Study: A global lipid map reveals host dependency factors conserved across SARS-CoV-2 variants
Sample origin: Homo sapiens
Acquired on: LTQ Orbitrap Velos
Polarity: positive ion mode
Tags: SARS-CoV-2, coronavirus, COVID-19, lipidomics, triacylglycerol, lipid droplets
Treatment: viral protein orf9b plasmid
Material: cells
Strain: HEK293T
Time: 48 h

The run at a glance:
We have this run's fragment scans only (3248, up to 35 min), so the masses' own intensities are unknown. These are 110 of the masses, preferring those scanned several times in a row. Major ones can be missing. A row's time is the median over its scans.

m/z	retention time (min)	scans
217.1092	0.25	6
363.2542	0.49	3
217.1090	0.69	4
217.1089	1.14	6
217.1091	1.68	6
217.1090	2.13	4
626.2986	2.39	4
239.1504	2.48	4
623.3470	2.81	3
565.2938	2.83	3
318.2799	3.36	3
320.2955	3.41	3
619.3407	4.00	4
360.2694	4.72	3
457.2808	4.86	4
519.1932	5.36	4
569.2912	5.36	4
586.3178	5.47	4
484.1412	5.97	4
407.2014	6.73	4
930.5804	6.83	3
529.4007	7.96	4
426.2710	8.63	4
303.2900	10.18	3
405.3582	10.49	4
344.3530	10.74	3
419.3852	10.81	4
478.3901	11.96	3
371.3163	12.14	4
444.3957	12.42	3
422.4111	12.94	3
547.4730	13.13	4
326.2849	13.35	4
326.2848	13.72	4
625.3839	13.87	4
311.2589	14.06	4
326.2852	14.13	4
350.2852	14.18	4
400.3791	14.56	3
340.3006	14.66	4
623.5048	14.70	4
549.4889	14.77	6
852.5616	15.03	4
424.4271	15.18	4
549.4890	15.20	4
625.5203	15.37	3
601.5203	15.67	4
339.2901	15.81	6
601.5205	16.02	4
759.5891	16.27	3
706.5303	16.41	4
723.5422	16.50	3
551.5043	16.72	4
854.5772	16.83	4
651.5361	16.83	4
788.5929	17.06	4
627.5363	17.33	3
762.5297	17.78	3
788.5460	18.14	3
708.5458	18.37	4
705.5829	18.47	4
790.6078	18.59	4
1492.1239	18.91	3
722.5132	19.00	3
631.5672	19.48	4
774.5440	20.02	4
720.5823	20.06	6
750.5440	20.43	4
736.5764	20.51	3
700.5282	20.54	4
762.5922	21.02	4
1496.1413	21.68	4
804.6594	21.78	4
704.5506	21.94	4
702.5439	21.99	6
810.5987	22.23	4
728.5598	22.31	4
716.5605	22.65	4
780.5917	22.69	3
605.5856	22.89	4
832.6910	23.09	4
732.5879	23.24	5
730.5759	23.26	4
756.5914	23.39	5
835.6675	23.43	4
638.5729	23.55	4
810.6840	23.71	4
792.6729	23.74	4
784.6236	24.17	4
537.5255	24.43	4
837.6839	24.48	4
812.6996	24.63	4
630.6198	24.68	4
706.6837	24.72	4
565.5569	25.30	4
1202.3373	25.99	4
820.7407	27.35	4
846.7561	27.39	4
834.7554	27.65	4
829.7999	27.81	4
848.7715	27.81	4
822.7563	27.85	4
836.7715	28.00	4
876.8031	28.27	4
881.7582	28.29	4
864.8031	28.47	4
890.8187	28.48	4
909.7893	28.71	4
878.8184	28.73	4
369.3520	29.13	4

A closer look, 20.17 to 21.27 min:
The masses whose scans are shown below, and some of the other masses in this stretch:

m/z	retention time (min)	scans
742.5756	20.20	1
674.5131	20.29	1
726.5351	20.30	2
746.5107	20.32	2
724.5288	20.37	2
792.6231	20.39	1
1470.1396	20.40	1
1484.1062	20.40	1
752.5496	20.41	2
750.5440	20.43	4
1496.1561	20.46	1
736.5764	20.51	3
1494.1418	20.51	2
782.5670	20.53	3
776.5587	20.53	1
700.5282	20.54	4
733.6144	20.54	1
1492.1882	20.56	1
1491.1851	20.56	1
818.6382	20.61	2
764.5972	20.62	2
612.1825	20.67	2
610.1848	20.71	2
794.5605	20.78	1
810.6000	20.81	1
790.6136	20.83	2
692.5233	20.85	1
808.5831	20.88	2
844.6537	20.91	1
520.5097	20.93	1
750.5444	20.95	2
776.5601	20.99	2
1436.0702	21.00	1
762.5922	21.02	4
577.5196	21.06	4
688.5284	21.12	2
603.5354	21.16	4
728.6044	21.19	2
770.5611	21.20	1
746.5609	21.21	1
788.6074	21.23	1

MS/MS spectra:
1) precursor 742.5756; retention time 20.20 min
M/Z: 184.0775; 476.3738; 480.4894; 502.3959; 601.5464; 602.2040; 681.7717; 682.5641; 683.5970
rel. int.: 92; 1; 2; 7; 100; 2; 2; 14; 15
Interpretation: Ion formula probably C42H81NO7P+.

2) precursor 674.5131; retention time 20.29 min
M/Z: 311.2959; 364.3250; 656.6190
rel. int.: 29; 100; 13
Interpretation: C37H73NO7P+; most likely C37H74NO8P as [M+H-H2O]+. No structure assigned. (p = 0.80).
Peak assignments:
- 311.2959 C20H39O2+

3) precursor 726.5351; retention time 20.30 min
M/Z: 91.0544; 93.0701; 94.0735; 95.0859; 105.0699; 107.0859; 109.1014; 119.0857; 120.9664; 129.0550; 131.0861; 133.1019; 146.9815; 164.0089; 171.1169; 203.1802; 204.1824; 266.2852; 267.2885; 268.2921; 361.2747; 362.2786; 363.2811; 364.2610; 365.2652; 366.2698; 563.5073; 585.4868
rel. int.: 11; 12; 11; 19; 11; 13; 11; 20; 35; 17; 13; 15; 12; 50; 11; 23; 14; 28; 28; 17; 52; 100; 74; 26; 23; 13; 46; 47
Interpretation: Ion formula probably C41H75NO7P+. The selected precursor is its M+2 isotope peak. (p = 0.89)

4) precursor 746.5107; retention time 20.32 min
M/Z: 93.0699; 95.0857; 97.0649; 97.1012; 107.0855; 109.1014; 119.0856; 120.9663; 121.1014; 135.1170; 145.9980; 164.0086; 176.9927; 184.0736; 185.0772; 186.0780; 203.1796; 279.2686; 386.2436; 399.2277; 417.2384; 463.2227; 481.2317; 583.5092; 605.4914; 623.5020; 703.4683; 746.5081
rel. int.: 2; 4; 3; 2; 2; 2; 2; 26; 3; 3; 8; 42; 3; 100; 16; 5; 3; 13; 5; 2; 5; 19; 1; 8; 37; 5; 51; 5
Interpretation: Ion formula probably C41H74NNaO7P+. (p = 0.72). Likely class: Glycerophospholipids.
Peak assignments:
- 145.9980 C2H6NNaO3P+
- 164.0086 C2H8NNaO4P+
- 279.2686 C19H35O+
- 386.2436 C18H38NNaO4P+
- 417.2384 C19H39NaO6P+
- 463.2227 C23H37NaO6P+
- 605.4914 C39H66NaO3+
- 703.4683 C39H69NaO7P+
- 746.5081 C41H74NNaO7P+ (precursor)

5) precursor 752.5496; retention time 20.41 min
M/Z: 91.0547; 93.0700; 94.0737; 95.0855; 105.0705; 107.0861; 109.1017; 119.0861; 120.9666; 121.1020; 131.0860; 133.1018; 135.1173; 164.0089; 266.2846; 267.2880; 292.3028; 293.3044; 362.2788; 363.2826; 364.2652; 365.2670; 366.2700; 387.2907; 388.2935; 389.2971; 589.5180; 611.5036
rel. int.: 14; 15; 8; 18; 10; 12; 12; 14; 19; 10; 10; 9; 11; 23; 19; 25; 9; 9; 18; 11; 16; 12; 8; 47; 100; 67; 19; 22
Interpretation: By mass alone: 135.1173 C10H15+, 133.1018 C10H13+, 131.0860 C10H11+, 121.1020 C9H13+, 119.0861 C9H11+, 109.1017 C8H13+, 107.0861 C8H11+, 105.0705 C8H9+, 95.0855 C7H11+, 93.0700 C7H9+, 91.0547 C7H7+.

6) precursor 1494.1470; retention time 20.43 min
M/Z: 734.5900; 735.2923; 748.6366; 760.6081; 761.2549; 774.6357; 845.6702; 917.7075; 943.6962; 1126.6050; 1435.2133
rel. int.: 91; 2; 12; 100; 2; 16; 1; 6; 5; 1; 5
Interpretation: Ion formula probably C80H164N2NaO16P2+. Another ion of the same compound would help confirm this. Some main peaks are unassigned, so the spectrum may be mixed.

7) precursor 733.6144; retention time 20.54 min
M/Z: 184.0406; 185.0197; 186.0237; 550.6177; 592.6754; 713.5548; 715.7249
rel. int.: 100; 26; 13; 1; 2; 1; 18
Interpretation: Ion formula probably C41H84N2O6P+. The selected precursor is its M+2 isotope peak.

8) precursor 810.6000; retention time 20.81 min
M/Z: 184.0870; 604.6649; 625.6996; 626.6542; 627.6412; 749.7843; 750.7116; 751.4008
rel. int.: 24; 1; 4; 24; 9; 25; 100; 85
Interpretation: Ion formula probably C46H85NO8P+. A better scan would help confirm this. Some main peaks are unassigned, so the spectrum may be mixed.

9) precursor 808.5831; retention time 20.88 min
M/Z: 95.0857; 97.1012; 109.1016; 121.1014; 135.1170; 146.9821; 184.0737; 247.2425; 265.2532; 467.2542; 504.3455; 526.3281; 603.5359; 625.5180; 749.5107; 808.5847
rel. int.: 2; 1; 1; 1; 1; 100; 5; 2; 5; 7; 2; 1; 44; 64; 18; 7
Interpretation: A weak lead: PC 36:2, C44H84NO8P, [M+Na]+. A better scan would help confirm this. (p = 0.66).
Peak assignments:
- 146.9821 C2H5NaO4P+
- 265.2532 C18H33O+
- 467.2542 C23H41NaO6P+
- 603.5359 C39H71O4+
- 749.5107 C41H75NaO8P+
- 808.5847 C44H84NNaO8P+ (precursor)

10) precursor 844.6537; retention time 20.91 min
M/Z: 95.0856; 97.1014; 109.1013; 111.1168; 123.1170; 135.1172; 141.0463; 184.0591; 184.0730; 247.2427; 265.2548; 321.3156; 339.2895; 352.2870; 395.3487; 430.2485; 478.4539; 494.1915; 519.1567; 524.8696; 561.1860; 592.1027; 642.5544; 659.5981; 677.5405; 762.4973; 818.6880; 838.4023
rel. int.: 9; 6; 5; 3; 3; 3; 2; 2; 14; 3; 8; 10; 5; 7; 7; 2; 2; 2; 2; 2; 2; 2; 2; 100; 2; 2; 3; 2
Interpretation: By mass alone: 109.1013 C8H13+, 97.1014 C7H13+, 95.0856 C7H11+.

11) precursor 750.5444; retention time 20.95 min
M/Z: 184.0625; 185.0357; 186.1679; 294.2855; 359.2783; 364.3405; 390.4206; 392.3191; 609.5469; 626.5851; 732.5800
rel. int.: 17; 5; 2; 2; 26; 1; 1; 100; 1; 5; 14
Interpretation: Ion formula probably C43H77NO7P+. A better scan would help confirm this.

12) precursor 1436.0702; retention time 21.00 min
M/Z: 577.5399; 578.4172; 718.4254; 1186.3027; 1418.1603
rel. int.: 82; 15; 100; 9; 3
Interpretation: Ion formula probably C78H153N2O16P2+. Another ion of the same compound would help confirm this. Some main peaks are unassigned, so the spectrum may be mixed.

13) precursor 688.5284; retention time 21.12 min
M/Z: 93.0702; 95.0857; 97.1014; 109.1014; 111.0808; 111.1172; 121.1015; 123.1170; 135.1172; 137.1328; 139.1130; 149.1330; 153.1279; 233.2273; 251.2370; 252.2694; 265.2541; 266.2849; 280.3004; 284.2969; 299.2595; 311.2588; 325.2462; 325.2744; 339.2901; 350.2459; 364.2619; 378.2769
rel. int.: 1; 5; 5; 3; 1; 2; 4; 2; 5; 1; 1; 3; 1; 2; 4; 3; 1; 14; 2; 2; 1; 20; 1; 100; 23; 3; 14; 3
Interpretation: C38H75NO7P+; most likely C38H74NO7P as [M+H]+. No structure assigned. (p = 1.00).
Peak assignments:
- 95.0857 C7H11+
- 97.1014 C7H13+
- 121.1015 C9H13+
- 135.1172 C10H15+
- 251.2370 C17H31O+
- 266.2849 C18H36N+
- 311.2588 C19H35O3+
- 325.2744 C20H37O3+
- 339.2901 C21H39O3+
- 364.2619 C18H39NO4P+

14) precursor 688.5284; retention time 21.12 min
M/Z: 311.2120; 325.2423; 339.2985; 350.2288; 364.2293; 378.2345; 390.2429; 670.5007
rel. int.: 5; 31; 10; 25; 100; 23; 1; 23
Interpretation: Ion formula probably C38H75NO7P+. A better scan would help confirm this.

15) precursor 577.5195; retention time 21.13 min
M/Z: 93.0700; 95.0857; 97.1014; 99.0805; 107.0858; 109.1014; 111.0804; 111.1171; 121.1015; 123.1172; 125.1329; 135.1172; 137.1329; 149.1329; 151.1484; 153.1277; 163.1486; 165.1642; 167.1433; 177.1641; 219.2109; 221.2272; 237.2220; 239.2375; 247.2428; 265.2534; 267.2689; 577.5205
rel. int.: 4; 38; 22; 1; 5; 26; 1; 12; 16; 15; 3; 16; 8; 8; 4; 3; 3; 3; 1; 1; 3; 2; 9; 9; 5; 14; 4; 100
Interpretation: Composition C37H69O4+; not identified further. (p = 1.00). Likely class: Glycerolipids.
Peak assignments:
- 93.0700 C7H9+
- 95.0857 C7H11+
- 97.1014 C7H13+
- 107.0858 C8H11+
- 109.1014 C8H13+
- 111.1171 C8H15+
- 121.1015 C9H13+
- 123.1172 C9H15+
- 125.1329 C9H17+
- 135.1172 C10H15+
- 137.1329 C10H17+
- 149.1329 C11H17+
- 151.1484 C11H19+
- 153.1277 C10H17O+
- 163.1486 C12H19+
- 165.1642 C12H21+
- 219.2109 C16H27+
- 221.2272 C16H29+
- 237.2220 C16H29O+
- 239.2375 C16H31O+
- 247.2428 C18H31+
- 265.2534 C18H33O+
- 267.2689 C18H35O+
- 577.5205 C37H69O4+ (precursor)

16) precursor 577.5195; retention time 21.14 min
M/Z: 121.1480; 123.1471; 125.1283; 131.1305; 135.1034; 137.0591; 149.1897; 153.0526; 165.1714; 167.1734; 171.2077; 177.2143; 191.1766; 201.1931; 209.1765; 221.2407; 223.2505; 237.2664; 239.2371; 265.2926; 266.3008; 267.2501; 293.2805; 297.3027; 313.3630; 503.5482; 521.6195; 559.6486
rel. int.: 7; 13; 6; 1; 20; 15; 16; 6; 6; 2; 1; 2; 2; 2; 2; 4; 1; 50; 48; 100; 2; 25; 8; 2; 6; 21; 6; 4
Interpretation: Ion formula probably C37H69O4+. Some main peaks are unassigned, so the spectrum may be mixed.

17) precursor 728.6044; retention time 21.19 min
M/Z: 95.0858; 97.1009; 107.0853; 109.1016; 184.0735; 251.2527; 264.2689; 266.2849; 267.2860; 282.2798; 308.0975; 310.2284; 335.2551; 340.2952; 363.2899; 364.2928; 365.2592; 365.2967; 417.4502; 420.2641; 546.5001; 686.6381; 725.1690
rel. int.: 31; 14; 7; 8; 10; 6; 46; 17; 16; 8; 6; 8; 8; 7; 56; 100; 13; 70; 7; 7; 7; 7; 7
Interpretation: hexosylceramide; HexCer 18:1;O2/18:0; C42H81NO8; [M+H]+. Double-bond positions are not determined.
Peak assignments:
- 95.0858 C7H11+
- 97.1009 C7H13+
- 107.0853 C8H11+
- 109.1016 C8H13+
- 264.2689 C18H34N+
- 266.2849 C18H36N+
- 282.2798 C18H36NO+
- 363.2899 C23H39O3+

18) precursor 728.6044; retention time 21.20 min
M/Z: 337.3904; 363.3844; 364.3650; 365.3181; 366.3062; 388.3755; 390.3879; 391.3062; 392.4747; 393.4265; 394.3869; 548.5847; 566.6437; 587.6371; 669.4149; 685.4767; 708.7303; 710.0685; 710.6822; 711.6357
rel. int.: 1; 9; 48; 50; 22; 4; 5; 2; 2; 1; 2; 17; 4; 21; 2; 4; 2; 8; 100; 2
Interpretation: Ion formula probably C42H82NO8+. Some main peaks are unassigned, so the spectrum may be mixed.

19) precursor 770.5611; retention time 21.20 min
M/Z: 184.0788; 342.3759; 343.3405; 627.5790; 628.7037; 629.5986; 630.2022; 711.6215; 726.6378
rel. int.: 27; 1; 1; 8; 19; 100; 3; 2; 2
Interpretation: Ion formula probably C43H79NO8P+. The selected precursor is its M+2 isotope peak.

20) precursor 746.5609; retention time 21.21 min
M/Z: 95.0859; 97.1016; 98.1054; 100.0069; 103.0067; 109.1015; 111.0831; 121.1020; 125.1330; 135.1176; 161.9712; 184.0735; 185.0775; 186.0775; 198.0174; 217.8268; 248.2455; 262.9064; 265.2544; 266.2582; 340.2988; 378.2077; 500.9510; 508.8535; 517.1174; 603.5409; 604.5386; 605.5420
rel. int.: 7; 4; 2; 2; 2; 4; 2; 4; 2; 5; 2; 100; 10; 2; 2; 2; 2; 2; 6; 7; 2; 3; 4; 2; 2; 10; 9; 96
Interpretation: Losses from the precursor: C2H8NO4P to 605.5420. By mass alone: 95.0859 C7H11+.

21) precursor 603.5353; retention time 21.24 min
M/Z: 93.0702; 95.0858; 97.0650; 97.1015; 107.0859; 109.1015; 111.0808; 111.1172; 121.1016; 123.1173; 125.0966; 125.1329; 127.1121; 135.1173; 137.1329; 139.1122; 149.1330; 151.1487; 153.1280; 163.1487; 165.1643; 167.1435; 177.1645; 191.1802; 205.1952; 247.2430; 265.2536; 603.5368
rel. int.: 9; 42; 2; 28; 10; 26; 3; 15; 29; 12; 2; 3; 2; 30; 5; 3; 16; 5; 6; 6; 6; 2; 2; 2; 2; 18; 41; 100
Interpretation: Composition C39H71O4+; not identified further. (p = 1.00). Likely class: Glycerolipids.
Peak assignments:
- 93.0702 C7H9+
- 95.0858 C7H11+
- 97.0650 C6H9O+
- 97.1015 C7H13+
- 107.0859 C8H11+
- 109.1015 C8H13+
- 111.0808 C7H11O+
- 111.1172 C8H15+
- 121.1016 C9H13+
- 123.1173 C9H15+
- 125.0966 C8H13O+
- 125.1329 C9H17+
- 127.1121 C8H15O+
- 135.1173 C10H15+
- 137.1329 C10H17+
- 139.1122 C9H15O+
- 149.1330 C11H17+
- 151.1487 C11H19+
- 153.1280 C10H17O+
- 163.1487 C12H19+
- 165.1643 C12H21+
- 167.1435 C11H19O+
- 177.1645 C13H21+
- 191.1802 C14H23+
- 205.1952 C15H25+
- 247.2430 C18H31+
- 265.2536 C18H33O+
- 603.5368 C39H71O4+ (precursor)

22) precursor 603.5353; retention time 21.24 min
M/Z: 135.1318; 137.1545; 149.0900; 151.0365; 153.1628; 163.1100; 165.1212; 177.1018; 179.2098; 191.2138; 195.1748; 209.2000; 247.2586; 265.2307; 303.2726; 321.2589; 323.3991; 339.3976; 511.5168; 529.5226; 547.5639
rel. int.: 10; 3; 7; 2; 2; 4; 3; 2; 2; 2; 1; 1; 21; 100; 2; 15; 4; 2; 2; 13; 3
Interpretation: Composition C39H71O4+; not identified further. A better scan would help confirm this. Some main peaks are unassigned, so the spectrum may be mixed.

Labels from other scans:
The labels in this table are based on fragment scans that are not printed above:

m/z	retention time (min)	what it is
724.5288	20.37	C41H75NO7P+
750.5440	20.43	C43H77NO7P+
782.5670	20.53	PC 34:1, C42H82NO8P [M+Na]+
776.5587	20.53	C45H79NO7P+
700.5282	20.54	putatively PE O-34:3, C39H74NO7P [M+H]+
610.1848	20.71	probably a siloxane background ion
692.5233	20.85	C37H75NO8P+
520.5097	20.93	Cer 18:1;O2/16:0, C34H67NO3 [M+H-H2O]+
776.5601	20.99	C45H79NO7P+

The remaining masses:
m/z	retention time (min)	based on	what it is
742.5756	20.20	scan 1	tentatively C42H81NO7P+
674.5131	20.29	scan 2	probably C37H74NO8P [M+H-H2O]+
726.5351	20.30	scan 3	perhaps an isotope peak of C41H75NO7P+
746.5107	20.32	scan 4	tentatively C41H74NNaO7P+
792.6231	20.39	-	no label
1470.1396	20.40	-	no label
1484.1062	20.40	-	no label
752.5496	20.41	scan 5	no label
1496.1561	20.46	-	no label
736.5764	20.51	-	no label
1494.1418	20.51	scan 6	tentatively C80H164N2NaO16P2+ (the spectrum may be mixed)
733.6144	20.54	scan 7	perhaps an isotope peak of C41H84N2O6P+
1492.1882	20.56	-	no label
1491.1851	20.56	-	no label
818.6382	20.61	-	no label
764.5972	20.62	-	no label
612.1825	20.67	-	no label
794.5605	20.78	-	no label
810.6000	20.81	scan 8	tentatively C46H85NO8P+ (the spectrum may be mixed)
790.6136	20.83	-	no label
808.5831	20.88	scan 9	tentatively PC 36:2, C44H84NO8P [M+Na]+
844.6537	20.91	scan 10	no label
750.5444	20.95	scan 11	tentatively C43H77NO7P+
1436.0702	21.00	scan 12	tentatively C78H153N2O16P2+ (the spectrum may be mixed)
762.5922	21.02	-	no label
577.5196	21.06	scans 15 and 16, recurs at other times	C37H69O4+ (perhaps background, or a peak's tail)
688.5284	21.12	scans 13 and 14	probably C38H74NO7P [M+H]+
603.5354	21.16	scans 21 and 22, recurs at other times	C39H71O4+ (perhaps background, or a peak's tail)
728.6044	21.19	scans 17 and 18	HexCer 18:1;O2/18:0, C42H81NO8 [M+H]+
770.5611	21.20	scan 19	perhaps an isotope peak of C43H79NO8P+
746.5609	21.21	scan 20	no label
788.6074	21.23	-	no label